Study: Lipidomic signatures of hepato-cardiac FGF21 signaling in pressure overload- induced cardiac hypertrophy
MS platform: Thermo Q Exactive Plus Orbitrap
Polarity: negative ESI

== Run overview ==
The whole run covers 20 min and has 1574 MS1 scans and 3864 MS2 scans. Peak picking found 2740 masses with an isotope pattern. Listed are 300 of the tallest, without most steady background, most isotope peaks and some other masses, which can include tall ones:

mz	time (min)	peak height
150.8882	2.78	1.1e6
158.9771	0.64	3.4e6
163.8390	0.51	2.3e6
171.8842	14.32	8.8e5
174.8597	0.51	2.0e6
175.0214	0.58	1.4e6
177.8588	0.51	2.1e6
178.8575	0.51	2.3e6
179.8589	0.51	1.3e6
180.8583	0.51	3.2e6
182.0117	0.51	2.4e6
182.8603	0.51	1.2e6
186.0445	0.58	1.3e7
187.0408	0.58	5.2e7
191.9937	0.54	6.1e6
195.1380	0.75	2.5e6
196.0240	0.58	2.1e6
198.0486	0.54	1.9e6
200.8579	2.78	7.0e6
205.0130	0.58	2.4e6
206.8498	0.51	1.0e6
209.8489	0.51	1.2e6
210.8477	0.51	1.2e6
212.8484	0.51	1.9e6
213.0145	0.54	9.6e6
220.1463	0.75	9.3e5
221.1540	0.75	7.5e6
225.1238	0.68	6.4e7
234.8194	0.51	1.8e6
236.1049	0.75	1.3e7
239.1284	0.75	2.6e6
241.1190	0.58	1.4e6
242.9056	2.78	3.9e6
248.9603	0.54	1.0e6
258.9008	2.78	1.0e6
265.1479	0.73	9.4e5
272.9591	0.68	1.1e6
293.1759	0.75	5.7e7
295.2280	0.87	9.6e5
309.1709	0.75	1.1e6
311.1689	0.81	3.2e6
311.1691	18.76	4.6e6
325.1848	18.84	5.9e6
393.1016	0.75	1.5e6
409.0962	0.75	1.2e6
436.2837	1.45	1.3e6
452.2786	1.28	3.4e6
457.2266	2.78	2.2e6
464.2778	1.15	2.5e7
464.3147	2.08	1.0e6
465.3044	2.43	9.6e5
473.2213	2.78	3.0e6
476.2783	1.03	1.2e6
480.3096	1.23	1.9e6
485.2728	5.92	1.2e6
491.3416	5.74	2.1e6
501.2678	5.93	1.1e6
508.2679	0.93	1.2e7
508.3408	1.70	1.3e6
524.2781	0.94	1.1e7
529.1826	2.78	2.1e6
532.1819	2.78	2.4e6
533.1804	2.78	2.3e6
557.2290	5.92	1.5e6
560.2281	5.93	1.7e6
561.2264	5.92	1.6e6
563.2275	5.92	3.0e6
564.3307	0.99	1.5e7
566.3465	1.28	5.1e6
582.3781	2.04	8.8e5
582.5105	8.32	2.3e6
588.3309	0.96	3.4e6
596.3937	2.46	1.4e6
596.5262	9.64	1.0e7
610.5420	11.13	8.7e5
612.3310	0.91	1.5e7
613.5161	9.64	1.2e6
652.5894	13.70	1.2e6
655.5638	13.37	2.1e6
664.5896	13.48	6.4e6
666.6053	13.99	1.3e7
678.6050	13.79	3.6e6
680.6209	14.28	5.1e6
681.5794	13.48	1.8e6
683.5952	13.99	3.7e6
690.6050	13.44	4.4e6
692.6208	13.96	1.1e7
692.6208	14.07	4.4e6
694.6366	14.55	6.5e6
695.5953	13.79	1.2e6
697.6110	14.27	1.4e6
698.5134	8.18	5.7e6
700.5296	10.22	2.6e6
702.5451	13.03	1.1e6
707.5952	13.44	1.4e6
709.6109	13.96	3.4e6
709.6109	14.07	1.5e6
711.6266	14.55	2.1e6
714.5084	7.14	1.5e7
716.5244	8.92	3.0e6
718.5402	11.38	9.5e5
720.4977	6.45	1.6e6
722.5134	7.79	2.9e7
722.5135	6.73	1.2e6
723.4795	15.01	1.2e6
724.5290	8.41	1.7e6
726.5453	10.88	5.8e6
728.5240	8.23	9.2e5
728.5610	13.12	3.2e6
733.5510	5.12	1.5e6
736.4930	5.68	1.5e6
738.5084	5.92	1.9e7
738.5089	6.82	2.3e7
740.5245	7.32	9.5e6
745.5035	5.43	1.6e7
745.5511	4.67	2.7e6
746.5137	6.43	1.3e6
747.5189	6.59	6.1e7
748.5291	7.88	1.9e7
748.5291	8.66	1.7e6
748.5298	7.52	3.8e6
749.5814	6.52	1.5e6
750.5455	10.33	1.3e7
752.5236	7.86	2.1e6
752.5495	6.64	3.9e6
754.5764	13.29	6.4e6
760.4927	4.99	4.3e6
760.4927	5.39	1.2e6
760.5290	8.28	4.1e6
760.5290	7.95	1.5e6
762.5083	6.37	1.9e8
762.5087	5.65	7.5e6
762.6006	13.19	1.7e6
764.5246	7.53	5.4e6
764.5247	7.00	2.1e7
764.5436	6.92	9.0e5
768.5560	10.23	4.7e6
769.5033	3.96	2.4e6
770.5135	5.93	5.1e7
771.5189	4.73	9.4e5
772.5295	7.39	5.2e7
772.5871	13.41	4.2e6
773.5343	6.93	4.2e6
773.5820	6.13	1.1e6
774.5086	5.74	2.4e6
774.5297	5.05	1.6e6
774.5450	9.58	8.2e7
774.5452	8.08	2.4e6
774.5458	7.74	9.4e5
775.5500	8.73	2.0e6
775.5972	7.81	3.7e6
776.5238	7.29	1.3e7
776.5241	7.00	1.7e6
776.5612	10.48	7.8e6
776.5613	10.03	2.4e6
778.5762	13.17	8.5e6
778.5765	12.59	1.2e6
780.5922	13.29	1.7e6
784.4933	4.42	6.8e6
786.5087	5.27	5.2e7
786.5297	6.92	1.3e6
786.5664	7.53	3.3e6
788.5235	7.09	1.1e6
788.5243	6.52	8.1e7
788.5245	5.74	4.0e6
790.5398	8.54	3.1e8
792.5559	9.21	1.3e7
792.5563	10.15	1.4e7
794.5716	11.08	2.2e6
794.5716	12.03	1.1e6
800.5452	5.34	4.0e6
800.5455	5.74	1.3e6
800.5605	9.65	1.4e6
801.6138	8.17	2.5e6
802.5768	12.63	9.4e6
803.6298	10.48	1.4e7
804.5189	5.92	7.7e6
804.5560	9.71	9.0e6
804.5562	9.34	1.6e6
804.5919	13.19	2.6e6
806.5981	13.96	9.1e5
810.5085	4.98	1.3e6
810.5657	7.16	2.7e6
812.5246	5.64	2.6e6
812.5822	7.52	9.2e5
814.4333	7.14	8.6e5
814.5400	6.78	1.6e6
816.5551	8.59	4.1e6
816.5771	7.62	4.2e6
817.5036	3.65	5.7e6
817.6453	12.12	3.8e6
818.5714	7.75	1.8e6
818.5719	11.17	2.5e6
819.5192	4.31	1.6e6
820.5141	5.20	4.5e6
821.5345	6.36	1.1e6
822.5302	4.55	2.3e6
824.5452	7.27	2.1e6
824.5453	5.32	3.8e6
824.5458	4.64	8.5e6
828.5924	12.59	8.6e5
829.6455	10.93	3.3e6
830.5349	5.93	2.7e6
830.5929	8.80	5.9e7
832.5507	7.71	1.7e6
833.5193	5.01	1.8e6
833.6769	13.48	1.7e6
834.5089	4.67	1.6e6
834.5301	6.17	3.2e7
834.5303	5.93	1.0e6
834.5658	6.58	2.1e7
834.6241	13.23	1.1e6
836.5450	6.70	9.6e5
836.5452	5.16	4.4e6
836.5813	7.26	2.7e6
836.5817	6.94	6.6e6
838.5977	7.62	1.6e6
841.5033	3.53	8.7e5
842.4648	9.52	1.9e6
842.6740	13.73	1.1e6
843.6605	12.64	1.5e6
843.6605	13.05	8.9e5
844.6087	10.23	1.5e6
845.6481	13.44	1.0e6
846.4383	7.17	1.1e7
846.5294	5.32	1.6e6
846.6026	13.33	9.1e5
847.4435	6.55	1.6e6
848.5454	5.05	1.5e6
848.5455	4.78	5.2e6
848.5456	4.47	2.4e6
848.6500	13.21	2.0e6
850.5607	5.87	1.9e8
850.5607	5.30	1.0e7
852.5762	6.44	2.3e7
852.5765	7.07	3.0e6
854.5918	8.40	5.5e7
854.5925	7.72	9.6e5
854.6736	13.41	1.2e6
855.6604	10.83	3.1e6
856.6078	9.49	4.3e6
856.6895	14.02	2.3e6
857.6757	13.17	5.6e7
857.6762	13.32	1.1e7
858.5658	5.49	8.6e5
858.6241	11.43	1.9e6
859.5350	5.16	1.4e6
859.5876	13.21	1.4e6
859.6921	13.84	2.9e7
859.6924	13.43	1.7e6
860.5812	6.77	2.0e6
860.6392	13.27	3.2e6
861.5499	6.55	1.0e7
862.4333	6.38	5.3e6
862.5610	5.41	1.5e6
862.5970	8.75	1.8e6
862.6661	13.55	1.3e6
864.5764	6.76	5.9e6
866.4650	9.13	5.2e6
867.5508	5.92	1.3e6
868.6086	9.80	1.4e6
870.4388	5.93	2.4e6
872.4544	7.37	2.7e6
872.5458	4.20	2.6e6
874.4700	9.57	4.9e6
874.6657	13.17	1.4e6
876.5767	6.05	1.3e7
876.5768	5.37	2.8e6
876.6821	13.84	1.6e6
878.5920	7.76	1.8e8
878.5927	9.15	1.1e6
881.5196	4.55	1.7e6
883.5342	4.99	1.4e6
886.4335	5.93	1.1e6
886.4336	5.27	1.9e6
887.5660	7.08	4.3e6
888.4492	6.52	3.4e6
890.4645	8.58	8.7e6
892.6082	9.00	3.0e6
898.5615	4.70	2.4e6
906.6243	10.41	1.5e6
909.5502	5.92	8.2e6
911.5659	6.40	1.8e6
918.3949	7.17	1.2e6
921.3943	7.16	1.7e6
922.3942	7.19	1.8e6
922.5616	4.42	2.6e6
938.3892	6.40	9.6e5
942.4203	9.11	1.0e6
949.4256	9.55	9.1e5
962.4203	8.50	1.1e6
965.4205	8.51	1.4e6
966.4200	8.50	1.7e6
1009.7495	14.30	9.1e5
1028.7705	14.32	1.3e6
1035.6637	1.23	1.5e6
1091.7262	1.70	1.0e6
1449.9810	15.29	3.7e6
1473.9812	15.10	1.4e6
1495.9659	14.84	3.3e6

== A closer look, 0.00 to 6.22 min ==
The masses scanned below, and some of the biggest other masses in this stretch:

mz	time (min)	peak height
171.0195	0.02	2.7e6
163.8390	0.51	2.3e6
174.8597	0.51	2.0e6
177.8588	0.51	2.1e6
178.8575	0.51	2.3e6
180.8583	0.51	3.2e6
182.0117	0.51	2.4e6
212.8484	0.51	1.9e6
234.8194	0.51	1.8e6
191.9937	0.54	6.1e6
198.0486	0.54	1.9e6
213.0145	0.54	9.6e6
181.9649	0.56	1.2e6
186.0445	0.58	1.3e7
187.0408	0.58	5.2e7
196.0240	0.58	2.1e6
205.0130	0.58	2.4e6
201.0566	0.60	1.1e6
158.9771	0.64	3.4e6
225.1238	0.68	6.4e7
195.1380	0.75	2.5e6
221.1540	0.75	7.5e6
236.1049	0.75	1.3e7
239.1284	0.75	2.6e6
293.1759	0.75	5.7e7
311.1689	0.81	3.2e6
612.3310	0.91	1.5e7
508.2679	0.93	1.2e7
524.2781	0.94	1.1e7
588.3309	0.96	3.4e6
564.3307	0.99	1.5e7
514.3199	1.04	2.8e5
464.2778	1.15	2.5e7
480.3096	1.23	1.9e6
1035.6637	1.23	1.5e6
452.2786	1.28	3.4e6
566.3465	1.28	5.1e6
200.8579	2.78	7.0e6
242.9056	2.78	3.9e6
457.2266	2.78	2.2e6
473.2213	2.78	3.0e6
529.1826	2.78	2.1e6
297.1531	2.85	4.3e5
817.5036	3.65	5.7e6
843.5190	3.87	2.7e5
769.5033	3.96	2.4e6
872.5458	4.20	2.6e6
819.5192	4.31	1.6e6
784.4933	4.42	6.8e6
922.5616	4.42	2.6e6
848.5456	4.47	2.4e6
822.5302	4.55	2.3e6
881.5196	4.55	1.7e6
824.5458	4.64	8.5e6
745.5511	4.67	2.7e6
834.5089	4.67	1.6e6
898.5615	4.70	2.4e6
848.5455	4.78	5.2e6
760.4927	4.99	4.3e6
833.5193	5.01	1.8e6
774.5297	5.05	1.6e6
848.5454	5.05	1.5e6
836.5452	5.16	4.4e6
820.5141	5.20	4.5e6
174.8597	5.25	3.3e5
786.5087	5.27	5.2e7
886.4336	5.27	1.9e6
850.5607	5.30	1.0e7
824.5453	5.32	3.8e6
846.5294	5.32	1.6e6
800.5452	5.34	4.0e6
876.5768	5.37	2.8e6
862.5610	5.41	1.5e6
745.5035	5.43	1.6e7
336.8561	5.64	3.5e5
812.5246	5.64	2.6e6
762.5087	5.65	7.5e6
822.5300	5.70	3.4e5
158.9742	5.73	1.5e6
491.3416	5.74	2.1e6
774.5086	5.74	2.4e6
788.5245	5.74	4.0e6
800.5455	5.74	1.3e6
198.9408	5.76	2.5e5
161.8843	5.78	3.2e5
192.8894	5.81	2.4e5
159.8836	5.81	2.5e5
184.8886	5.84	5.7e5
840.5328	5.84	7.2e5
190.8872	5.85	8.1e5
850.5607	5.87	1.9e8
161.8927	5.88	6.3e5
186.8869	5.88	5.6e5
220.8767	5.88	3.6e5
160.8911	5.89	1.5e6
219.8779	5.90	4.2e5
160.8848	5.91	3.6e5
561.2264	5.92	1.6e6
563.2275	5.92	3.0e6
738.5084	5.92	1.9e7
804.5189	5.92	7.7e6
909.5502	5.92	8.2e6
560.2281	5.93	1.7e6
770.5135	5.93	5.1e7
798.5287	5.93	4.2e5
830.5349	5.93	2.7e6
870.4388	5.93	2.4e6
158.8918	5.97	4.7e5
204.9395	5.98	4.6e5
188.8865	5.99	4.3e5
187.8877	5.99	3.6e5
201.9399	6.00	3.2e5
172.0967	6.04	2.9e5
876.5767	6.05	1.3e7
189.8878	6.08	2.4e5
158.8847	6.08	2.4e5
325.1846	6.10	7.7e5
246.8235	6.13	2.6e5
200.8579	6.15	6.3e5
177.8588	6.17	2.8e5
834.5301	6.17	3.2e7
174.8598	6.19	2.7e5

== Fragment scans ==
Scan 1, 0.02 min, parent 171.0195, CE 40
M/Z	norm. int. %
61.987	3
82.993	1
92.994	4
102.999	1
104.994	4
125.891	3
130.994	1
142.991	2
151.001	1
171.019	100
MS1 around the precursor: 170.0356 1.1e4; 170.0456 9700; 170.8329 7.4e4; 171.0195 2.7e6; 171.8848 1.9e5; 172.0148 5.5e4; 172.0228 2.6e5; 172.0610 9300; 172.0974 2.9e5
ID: Tentative composition C9H3N2O2-. May be an in-source fragment.

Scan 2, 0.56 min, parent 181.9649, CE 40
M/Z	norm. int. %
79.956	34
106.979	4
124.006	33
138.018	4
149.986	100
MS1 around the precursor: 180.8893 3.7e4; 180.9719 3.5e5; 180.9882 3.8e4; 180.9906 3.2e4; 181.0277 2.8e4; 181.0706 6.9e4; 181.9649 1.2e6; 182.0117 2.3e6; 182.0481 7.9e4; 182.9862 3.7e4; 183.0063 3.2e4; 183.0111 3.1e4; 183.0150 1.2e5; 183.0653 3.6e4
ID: Reads as inorganic or metal-containing ion. Confidence 0.65. The spectrum may be mixed.

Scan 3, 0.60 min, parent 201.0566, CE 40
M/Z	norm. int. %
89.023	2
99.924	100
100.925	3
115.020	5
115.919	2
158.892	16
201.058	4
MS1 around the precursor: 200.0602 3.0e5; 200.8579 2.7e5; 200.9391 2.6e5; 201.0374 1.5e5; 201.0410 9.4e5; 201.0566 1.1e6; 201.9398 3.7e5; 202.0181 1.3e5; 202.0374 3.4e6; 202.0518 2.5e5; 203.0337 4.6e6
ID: Tentative composition C12H9O3-. May be an in-source fragment. Some main peaks are unassigned, so the spectrum may be mixed. The spectrum may be mixed.

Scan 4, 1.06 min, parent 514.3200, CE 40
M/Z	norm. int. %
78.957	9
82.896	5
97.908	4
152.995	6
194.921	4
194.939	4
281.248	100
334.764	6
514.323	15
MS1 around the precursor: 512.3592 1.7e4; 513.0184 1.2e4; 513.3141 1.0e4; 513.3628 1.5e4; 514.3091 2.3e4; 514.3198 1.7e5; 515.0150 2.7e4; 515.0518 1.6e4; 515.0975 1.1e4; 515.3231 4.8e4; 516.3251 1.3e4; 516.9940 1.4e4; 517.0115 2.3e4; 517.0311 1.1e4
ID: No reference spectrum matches. Ranked ion formulas (unconfirmed): C27H48NO6S- 0.10.

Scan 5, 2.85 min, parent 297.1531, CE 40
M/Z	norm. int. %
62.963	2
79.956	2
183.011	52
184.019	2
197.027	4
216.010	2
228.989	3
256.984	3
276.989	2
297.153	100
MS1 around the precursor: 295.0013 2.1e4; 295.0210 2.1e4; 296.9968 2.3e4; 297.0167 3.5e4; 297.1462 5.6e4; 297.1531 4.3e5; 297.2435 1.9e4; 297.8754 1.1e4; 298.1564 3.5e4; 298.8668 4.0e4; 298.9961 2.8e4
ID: Likely formula C16H26O3S ([M-H]-, ion C16H25O3S-). This spectrum alone may not be enough to confirm it. Confidence 0.70.
Assigned peaks:
183.011 C8H7O3S-
197.027 C9H9O3S-
297.153 C16H25O3S- precursor

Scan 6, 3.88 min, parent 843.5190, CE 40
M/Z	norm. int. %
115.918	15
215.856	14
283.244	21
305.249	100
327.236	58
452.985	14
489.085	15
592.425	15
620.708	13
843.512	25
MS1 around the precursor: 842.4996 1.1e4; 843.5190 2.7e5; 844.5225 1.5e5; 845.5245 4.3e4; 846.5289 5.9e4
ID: Composition C48H76O10P-; not identified further. A better scan would help confirm this.

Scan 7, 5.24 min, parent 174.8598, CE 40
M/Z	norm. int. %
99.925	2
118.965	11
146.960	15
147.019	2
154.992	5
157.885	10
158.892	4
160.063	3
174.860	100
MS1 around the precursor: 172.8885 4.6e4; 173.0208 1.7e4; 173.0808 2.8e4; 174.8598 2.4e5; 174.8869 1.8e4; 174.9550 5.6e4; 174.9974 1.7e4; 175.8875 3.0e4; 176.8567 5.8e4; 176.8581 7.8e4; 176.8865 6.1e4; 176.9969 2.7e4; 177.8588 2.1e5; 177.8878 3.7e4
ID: Reads as inorganic or metal-containing ion. Confidence 0.80.

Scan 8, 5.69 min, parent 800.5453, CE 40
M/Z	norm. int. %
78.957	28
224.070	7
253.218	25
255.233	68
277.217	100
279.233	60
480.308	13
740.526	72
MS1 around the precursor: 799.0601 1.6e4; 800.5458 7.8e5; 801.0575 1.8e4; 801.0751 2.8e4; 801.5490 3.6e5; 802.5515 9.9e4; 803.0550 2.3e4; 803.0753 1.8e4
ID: [M+HCOO]- of PC 34:3, C42H78NO8P (rule-based lipid annotation).
Assigned peaks:
255.233 C16H31O2-
277.217 C18H29O2-
279.233 C18H31O2-
480.308 C23H47NO7P-

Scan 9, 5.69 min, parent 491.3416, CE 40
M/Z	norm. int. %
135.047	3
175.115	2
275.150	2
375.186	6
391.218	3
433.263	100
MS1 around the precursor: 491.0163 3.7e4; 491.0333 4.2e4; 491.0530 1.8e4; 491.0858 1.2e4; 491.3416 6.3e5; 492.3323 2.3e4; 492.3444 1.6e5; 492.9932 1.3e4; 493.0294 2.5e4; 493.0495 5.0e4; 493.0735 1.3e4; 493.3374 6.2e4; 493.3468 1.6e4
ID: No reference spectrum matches. Ranked ion formulas (unconfirmed): C27H47N4O2S- 0.61. If right, neutral C27H48N4O2S, [M-H]-.

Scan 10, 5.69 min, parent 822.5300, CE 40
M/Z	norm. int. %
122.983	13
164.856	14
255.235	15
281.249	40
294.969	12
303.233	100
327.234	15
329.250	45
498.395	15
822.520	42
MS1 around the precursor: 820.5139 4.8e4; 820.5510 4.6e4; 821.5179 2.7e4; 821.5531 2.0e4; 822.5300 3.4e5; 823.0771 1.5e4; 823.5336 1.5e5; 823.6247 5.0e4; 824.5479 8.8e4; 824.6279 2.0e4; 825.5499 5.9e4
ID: Appears at about the same time as scan 8, and the two masses fit one molecule, C42H78NO8P, as [M+HCOO]- there and [M-H+HCOONa]- here. Going by this scan only: A weak lead: PS 39:5, C45H78NO10P, [M-H]-. A better scan would help confirm this. Confidence 0.67.
Assigned peaks:
281.249 C18H33O2-
303.233 C20H31O2-
498.395 C32H52NO3-
822.520 C45H77NO10P- precursor

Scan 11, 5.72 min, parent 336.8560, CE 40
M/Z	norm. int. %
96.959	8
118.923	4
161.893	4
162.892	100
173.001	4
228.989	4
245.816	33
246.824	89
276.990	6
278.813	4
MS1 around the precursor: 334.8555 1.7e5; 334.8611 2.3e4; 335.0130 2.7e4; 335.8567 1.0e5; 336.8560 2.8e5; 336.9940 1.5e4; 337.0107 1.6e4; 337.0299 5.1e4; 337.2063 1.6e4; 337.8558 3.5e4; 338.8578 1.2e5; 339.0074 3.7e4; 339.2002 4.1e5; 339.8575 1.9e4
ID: Reads as inorganic or metal-containing ion. Confidence 0.80.

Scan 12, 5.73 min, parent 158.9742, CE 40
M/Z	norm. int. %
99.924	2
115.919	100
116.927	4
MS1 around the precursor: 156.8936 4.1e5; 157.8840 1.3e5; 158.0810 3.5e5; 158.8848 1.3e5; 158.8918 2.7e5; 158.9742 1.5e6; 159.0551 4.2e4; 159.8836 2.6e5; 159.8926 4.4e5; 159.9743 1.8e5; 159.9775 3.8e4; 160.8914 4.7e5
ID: Reads as inorganic or metal-containing ion. Confidence 0.80.

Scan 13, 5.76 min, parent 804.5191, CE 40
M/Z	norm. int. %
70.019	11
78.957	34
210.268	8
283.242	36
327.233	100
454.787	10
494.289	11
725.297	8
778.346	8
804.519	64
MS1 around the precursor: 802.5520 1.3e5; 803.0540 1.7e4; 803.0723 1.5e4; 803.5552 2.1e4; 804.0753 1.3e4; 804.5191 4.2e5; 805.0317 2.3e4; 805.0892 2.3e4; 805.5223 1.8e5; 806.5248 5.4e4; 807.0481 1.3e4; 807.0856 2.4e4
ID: Tentatively CCC=CCC=CCC=CCC=CCC=CCC=CCCC(=O)OC(COC(=O)CCCCCCCCCCCCCCC)COP(=O)(O)OCC(N)C(C)=O or a related isomer (C45H76NO9P, [M-H]-). Confidence 0.51.
Assigned peaks:
283.242 C21H31-
327.233 C22H31O2-
494.289 C23H45NO8P-
804.519 C45H75NO9P- precursor
Structure candidates for C45H76NO9P [M-H]-, most likely first:
CCC=CCC=CCC=CCC=CCC=CCC=CCCC(=O)OC(COC(=O)CCCCCCCCCCCCCCC)COP(=O)(O)OCC(N)C(C)=O (0.14)
CCC=CCC=CCC=CCC=CCC=CCC=CCCC(=O)OCC(COP(=O)(O)OCCNC(=O)CCCCCCCCCCCCCCC)OC(C)=O (0.10)
none of these (0.76)

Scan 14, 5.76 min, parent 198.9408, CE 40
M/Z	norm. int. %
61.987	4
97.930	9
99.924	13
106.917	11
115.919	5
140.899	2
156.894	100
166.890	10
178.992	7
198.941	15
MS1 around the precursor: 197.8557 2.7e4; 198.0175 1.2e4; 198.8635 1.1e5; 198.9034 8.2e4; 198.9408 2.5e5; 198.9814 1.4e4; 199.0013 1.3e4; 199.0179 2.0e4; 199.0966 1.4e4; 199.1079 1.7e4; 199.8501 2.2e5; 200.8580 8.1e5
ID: Reads as inorganic or metal-containing ion. Confidence 0.80. The spectrum may be mixed.

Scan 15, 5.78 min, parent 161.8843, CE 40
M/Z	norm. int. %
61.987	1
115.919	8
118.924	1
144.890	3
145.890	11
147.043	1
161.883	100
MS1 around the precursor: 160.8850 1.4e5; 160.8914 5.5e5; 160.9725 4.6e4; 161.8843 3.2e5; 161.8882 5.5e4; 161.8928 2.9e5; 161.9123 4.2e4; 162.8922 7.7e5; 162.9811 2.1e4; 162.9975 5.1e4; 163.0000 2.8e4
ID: Reads as inorganic or metal-containing ion. Confidence 0.80. The spectrum may be mixed.

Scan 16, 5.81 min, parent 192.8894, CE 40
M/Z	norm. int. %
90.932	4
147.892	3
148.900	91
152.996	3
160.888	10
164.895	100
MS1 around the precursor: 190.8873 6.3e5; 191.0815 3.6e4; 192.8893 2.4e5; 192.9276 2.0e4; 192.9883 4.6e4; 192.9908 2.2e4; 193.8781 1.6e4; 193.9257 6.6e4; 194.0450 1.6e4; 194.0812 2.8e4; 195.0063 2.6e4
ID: Reads as inorganic or metal-containing ion. Confidence 0.80.

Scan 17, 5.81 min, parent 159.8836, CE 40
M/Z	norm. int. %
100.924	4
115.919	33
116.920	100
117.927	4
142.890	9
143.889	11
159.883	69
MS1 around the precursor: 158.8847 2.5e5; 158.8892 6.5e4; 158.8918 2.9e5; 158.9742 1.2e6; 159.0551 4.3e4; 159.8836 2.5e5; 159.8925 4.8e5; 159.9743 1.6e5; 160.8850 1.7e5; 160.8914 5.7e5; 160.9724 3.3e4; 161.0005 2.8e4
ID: Reads as inorganic or metal-containing ion. Confidence 0.80. The spectrum may be mixed.

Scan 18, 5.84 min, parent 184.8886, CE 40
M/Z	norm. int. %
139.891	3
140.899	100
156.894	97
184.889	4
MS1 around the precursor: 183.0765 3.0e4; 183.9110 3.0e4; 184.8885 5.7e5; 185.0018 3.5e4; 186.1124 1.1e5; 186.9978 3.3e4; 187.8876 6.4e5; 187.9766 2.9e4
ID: Reads as inorganic or metal-containing ion. Confidence 0.80.

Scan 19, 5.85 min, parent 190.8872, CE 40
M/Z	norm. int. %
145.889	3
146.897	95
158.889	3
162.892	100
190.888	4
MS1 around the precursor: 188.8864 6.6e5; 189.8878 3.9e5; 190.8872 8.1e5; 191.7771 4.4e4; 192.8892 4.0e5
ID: Reads as inorganic or metal-containing ion. Confidence 0.80.

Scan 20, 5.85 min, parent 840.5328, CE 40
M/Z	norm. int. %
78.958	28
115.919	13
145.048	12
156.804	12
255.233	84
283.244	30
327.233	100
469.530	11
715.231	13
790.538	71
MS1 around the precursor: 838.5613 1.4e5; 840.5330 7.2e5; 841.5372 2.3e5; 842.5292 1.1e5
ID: Tentative composition C46H80ClNO8P-. Confidence 0.65.
Assigned peaks:
255.233 C16H31O2-
283.244 C21H31-
327.233 C22H31O2-

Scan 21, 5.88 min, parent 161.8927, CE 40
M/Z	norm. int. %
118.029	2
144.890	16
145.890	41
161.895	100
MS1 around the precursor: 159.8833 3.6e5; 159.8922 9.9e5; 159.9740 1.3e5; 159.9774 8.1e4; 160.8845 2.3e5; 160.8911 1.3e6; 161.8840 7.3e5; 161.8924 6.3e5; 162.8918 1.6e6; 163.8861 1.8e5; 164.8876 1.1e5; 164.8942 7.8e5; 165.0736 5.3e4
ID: Reads as inorganic or metal-containing ion. A better scan would help confirm this. Confidence 0.78. The spectrum may be mixed.

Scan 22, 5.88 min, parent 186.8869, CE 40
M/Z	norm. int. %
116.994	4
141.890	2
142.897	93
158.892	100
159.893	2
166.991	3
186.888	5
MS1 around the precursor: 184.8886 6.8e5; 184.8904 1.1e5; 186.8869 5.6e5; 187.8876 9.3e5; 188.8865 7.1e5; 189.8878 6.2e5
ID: Reads as inorganic or metal-containing ion. Confidence 0.80.

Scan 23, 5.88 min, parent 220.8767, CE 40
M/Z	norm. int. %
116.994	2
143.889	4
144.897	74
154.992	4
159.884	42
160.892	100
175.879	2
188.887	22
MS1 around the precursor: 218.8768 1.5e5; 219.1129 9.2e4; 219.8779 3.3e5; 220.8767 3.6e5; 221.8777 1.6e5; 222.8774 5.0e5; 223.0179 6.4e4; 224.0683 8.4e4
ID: Reads as inorganic or metal-containing ion. Confidence 0.80.

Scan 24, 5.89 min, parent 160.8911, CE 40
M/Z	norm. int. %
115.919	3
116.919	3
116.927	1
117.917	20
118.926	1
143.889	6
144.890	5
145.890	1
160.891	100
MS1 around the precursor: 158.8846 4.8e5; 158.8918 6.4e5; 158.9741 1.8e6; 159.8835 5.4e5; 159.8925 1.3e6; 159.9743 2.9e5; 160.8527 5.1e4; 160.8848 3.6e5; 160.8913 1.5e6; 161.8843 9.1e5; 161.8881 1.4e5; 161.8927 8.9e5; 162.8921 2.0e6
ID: Reads as inorganic or metal-containing ion. Confidence 0.80.

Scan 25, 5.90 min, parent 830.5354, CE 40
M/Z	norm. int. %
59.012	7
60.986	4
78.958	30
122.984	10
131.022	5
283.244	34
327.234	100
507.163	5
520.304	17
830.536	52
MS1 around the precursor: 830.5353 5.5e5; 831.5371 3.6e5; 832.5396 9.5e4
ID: Likely formula C47H78NO9P ([M-H]-, ion C47H77NO9P-). Confidence 0.81. Class: Glycerophospholipids.
Assigned peaks:
122.984 C2H4O4P-
283.244 C21H31-
327.234 C22H31O2-
520.304 C25H47NO8P-
830.536 C47H77NO9P- precursor
Structure candidates for C47H78NO9P [M-H]-, most likely first:
CCC=CCC=CCC=CCC=CCC=CCC=CCCC(=O)OC(COC(=O)CCC=CCCCCCCCCCCCCC)COP(=O)(O)OCC(N)C(C)=O (0.11)
CCC=CCC=CCC=CCC=CCC=CCC=CCCC(=O)OCC(COP(=O)(O)OCCNC(=O)CCCCCCCC=CCCCCCCCC)OC(C)=O (0.10)
CCC=CCC=CCC=CCC=CCC=CCC=CCCC(=O)OC(COC(C)=O)COP(=O)(O)OCCNC(=O)CCCCCCCC=CCCCCCCCC (0.10)
CCC=CCC=CCC=CCC=CCC=CCC=CCCC(=O)OCC(COP(=O)(O)OCCNC(=O)CCCCC)OC(=O)CCCCCCCC=CCCCC (0.04)
CCC=CCC=CCC=CCC=CCC=CCC=CCCC(=O)OC(COC(=O)CCCCCCCC=CCCCC)COP(=O)(O)OCCNC(=O)CCCCC (0.04)
none of these (0.61)

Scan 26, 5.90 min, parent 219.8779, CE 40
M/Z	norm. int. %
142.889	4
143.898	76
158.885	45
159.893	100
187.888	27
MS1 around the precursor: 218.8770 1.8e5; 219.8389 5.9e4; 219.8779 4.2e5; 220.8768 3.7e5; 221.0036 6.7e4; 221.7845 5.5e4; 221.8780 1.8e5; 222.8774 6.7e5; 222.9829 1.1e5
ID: Reads as inorganic or metal-containing ion. Confidence 0.80.

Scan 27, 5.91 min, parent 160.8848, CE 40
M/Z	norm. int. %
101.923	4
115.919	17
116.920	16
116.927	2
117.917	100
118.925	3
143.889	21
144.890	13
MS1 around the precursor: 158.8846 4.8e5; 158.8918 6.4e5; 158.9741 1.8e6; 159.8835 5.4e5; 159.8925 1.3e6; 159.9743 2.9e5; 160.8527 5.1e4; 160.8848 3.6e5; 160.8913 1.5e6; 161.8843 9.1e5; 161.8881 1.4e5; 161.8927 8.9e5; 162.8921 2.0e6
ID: Reads as inorganic or metal-containing ion. Confidence 0.80. The spectrum may be mixed.

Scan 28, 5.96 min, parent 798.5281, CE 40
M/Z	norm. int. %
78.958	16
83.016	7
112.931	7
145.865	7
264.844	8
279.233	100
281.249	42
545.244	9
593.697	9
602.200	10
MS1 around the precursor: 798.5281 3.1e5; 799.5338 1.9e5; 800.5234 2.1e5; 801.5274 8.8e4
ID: Likely the lipid PE 36:4 (C41H74NO8P, [M+CH3COO]-). This ion alone may not settle the call. Confidence 0.80.
Assigned peaks:
279.233 C18H31O2-
281.249 C18H33O2-

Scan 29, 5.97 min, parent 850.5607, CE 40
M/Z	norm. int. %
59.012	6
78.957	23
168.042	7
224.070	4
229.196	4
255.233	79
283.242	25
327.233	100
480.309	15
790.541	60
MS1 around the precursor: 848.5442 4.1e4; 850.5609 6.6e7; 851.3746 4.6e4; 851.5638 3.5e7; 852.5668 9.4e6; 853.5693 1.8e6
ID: [M+HCOO]- of PC 16:0_22:6, C46H80NO8P (rule-based lipid annotation).
Assigned peaks:
168.042 C4H11NO4P-
224.070 C7H15NO5P-
229.196 C17H25-
255.233 C16H31O2-
283.242 C21H31-
327.233 C22H31O2-
480.309 C23H47NO7P-

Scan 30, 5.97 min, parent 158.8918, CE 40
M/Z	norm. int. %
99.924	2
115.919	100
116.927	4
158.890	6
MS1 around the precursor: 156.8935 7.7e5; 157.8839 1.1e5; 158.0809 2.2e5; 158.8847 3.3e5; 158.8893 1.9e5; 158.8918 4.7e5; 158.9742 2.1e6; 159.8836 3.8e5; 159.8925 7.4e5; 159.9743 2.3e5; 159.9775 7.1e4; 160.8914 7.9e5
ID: Reads as inorganic or metal-containing ion. Confidence 0.80. The spectrum may be mixed.

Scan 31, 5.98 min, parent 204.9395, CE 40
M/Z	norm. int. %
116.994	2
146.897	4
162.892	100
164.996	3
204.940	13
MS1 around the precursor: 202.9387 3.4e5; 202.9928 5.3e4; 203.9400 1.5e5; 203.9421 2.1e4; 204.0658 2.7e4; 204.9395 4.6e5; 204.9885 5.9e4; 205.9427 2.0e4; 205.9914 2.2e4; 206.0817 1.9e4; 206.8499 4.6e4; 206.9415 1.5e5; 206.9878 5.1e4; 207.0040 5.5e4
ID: Reads as inorganic or metal-containing ion. Confidence 0.80.

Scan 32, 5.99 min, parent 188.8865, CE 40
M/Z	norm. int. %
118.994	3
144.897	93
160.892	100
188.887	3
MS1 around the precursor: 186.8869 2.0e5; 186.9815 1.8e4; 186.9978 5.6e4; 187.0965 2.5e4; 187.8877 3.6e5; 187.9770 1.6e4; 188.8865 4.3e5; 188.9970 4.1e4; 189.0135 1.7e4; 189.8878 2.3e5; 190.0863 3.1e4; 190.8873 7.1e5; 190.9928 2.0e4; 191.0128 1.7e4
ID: Reads as inorganic or metal-containing ion. Confidence 0.80.

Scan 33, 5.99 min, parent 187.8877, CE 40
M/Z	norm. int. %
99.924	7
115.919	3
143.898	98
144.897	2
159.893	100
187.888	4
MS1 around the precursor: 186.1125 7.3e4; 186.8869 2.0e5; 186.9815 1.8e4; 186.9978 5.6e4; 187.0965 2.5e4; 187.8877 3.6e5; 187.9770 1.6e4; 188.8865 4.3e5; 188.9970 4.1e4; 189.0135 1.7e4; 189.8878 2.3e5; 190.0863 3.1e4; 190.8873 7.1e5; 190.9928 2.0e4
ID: Reads as inorganic or metal-containing ion. Confidence 0.80.

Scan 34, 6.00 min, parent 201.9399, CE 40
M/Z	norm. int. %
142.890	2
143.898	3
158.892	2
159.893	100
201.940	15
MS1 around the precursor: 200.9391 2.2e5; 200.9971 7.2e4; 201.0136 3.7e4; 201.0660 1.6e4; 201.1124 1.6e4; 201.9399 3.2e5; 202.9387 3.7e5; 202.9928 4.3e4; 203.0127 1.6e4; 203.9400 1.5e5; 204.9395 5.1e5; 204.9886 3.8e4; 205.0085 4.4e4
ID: Reads as inorganic or metal-containing ion. Confidence 0.80.

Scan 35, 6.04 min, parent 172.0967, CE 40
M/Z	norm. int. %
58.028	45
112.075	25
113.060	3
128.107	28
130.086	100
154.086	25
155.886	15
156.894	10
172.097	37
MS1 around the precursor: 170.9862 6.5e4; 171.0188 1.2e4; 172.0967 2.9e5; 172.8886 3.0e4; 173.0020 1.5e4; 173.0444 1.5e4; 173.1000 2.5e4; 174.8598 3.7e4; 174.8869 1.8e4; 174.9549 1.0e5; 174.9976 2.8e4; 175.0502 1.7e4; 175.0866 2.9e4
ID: Composition C8H14NO3-; not identified further.

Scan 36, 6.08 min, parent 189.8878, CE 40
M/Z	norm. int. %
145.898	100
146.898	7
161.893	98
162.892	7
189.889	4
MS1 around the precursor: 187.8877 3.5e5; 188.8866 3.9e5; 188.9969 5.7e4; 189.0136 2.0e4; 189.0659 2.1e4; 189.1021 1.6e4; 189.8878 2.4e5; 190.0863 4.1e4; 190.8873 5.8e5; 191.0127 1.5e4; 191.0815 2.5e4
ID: Reads as inorganic or metal-containing ion. Confidence 0.80.

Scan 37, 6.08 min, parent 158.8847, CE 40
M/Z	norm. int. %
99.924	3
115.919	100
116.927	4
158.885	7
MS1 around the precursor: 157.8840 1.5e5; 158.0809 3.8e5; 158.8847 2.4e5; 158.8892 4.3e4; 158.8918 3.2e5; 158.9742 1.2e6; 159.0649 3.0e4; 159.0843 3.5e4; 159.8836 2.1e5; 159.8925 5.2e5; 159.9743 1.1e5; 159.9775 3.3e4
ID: Reads as inorganic or metal-containing ion. Confidence 0.80. The spectrum may be mixed.

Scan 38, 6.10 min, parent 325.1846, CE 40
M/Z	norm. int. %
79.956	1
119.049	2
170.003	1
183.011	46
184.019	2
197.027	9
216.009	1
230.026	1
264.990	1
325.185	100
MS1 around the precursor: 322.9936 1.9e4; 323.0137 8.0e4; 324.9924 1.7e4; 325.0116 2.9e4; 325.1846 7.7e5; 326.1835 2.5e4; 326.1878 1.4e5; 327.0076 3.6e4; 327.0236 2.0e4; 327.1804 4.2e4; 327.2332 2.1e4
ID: Tentatively 4-dodecan-6-ylbenzenesulfonic acid, CCCCCCC(CCCCC)c1ccc(S(=O)(=O)O)cc1 or a related isomer (C18H30O3S, [M-H]-). Confidence 0.52. Class: Benzene and substituted derivatives.
Assigned peaks:
183.011 C8H7O3S-
197.027 C9H9O3S-
325.185 C18H29O3S- precursor

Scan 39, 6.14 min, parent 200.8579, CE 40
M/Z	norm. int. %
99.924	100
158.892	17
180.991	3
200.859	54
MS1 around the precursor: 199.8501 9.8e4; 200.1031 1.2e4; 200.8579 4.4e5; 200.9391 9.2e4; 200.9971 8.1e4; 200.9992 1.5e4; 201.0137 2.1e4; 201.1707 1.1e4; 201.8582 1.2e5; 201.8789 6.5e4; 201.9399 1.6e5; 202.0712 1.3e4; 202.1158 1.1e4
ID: Reads as inorganic or metal-containing ion. Confidence 0.80.

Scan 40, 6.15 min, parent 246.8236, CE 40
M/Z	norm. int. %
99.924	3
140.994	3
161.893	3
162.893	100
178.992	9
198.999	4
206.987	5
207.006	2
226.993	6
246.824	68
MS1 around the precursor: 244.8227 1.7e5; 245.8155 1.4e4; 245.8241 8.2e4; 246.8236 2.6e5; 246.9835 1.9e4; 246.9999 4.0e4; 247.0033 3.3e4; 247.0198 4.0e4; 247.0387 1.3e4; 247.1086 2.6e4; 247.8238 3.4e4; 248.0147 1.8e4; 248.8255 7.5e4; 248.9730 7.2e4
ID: Reads as inorganic or metal-containing ion. Confidence 0.80.

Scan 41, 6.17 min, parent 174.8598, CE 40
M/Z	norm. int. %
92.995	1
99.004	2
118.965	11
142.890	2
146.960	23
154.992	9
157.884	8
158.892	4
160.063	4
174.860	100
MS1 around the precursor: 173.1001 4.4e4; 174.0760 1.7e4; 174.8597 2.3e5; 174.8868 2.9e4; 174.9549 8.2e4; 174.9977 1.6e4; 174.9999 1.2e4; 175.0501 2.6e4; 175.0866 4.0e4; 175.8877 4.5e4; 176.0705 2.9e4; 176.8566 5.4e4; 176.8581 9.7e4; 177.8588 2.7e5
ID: Reads as inorganic or metal-containing ion. Confidence 0.80.

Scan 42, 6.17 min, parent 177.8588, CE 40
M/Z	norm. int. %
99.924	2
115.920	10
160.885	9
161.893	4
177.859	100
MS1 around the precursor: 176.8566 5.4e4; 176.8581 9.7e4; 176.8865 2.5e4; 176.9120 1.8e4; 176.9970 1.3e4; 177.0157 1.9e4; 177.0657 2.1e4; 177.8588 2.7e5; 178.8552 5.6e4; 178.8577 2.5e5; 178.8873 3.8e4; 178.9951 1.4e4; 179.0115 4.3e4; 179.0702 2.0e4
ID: Reads as inorganic or metal-containing ion. Confidence 0.80.

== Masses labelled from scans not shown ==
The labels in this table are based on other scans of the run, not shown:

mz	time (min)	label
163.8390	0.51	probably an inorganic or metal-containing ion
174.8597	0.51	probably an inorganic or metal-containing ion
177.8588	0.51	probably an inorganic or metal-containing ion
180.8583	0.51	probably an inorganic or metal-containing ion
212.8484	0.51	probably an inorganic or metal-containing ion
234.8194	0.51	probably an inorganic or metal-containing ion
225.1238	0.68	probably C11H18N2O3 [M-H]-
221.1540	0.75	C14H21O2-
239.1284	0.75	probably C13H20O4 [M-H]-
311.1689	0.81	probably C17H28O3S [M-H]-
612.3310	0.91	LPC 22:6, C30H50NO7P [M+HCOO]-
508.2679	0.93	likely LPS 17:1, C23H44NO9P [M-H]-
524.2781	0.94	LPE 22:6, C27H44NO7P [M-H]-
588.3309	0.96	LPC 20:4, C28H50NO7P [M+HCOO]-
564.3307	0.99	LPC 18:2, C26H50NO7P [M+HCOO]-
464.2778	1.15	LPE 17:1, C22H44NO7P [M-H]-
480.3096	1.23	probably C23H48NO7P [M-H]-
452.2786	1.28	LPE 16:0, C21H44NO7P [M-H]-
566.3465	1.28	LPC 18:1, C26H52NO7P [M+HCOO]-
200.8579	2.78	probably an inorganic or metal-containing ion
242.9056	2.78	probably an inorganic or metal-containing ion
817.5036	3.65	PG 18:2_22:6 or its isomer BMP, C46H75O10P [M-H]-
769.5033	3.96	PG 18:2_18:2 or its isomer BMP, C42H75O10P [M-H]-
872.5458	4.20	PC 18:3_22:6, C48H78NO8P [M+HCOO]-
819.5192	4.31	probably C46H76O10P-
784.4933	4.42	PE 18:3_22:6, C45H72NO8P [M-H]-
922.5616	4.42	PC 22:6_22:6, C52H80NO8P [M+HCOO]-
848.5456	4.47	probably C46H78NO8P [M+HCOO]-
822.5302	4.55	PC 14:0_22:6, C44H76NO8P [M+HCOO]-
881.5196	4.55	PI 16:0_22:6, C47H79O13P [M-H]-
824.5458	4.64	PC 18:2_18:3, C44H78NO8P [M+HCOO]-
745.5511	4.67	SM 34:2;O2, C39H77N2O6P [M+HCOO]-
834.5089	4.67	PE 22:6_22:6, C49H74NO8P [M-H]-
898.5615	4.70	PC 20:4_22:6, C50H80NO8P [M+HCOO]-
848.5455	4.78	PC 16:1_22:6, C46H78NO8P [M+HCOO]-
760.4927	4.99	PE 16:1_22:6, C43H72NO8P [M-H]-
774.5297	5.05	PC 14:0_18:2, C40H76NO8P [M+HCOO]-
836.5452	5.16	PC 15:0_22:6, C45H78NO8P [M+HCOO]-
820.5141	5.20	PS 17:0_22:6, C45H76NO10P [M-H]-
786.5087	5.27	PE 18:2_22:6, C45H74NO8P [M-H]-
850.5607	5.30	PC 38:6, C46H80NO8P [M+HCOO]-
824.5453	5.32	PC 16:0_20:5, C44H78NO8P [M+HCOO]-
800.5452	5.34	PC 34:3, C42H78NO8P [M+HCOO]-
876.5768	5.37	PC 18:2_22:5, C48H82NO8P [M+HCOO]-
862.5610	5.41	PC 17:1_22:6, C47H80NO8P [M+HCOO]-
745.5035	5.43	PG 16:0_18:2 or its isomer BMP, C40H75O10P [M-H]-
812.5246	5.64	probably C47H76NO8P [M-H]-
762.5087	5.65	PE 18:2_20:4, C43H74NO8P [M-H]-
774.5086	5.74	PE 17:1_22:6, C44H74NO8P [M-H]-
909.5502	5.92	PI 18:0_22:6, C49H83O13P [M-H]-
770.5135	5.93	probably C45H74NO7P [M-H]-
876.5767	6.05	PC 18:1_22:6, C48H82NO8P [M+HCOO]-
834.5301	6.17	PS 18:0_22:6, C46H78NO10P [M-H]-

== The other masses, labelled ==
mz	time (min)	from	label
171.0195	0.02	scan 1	tentatively C9H3N2O2-
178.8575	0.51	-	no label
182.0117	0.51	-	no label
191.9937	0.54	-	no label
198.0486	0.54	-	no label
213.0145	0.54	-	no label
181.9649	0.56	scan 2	probably an inorganic or metal-containing ion
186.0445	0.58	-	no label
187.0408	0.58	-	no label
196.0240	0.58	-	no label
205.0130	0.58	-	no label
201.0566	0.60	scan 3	tentatively C12H9O3- (the spectrum may be mixed)
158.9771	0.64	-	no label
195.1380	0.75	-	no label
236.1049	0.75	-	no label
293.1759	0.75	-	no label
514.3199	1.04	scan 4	no label
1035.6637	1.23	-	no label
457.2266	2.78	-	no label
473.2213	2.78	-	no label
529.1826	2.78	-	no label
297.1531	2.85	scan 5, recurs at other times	probably C16H26O3S [M-H]- (perhaps background, or a peak's tail)
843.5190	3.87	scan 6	probably C48H76O10P-
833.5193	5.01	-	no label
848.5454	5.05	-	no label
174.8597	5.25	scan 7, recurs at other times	probably an inorganic or metal-containing ion (perhaps background, or a peak's tail)
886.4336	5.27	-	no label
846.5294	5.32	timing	probably [M-H+HCOONa]- of the molecule that gives 824.5453 (PC 16:0_20:5)
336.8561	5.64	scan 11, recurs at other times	probably an inorganic or metal-containing ion (perhaps background, or a peak's tail)
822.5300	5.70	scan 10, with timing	tentatively PS 39:5, C45H78NO10P [M-H]-, though it may just be [M-H+HCOONa]- of the molecule that gives 800.5455 (PC 34:3)
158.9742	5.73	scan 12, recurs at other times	probably an inorganic or metal-containing ion (perhaps background, or a peak's tail)
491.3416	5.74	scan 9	no label
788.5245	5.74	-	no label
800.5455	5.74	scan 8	PC 34:3, C42H78NO8P [M+HCOO]-
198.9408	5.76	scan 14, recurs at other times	probably an inorganic or metal-containing ion (perhaps background, or a peak's tail)
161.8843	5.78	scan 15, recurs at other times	probably an inorganic or metal-containing ion (perhaps background, or a peak's tail)
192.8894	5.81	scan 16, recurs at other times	probably an inorganic or metal-containing ion (perhaps background, or a peak's tail)
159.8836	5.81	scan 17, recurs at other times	probably an inorganic or metal-containing ion (perhaps background, or a peak's tail)
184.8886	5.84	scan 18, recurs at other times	probably an inorganic or metal-containing ion (perhaps background, or a peak's tail)
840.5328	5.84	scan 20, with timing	probably [M+Cl]- of the molecule that gives 850.5607 (PC 16:0_22:6)
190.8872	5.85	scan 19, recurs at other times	probably an inorganic or metal-containing ion (perhaps background, or a peak's tail)
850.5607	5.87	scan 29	PC 16:0_22:6, C46H80NO8P [M+HCOO]-
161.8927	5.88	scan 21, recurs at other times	probably an inorganic or metal-containing ion (perhaps background, or a peak's tail)
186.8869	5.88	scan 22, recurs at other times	probably an inorganic or metal-containing ion (perhaps background, or a peak's tail)
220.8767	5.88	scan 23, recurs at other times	probably an inorganic or metal-containing ion (perhaps background, or a peak's tail)
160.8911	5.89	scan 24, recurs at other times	probably an inorganic or metal-containing ion (perhaps background, or a peak's tail)
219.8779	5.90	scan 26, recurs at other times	probably an inorganic or metal-containing ion (perhaps background, or a peak's tail)
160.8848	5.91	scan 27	probably an inorganic or metal-containing ion
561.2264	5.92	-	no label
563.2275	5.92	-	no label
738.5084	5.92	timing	probably [M-H]- of the molecule that gives 798.5287 (likely PE 36:4)
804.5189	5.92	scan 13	tentatively CCC=CCC=CCC=CCC=CCC=CCC=CCCC(=O)OC(COC(=O)CCCCCCCCCCCCCCC)COP(=O)(O)OCC(N)C(C)=O or an isomer, C45H76NO9P [M-H]-
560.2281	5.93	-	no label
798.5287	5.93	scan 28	likely PE 36:4, C41H74NO8P [M+CH3COO]-
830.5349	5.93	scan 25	probably C47H78NO9P [M-H]-
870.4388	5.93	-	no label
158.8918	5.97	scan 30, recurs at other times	probably an inorganic or metal-containing ion (perhaps background, or a peak's tail)
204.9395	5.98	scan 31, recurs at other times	probably an inorganic or metal-containing ion (perhaps background, or a peak's tail)
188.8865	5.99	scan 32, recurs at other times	probably an inorganic or metal-containing ion (perhaps background, or a peak's tail)
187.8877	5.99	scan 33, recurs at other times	probably an inorganic or metal-containing ion (perhaps background, or a peak's tail)
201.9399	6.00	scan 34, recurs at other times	probably an inorganic or metal-containing ion (perhaps background, or a peak's tail)
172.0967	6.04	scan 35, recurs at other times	probably C8H14NO3- (perhaps background, or a peak's tail)
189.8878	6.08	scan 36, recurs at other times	probably an inorganic or metal-containing ion (perhaps background, or a peak's tail)
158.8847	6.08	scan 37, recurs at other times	probably an inorganic or metal-containing ion (perhaps background, or a peak's tail)
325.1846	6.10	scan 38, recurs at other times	tentatively 4-dodecan-6-ylbenzenesulfonic acid or an isomer, C18H30O3S [M-H]-, usually a lab contaminant (perhaps background, or a peak's tail)
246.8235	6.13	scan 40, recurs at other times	probably an inorganic or metal-containing ion (perhaps background, or a peak's tail)
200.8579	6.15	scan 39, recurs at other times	probably an inorganic or metal-containing ion (perhaps background, or a peak's tail)
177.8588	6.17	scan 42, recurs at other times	probably an inorganic or metal-containing ion (perhaps background, or a peak's tail)
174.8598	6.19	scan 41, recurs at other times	probably an inorganic or metal-containing ion (perhaps background, or a peak's tail)

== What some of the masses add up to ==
- At 5.32 min, 2 masses probably come from one molecule, PC 16:0_20:5 (C44H78NO8P): 824.5453 [M+HCOO]- and 846.5294 [M-H+HCOONa]-.
- At 5.87 min, 2 masses probably come from one molecule, PC 16:0_22:6 (C46H80NO8P): 850.5607 [M+HCOO]- and 840.5328 [M+Cl]-.
- At 5.93 min, 2 masses probably come from one molecule, likely PE 36:4 (C41H74NO8P): 798.5287 [M+CH3COO]- and 738.5084 [M-H]-.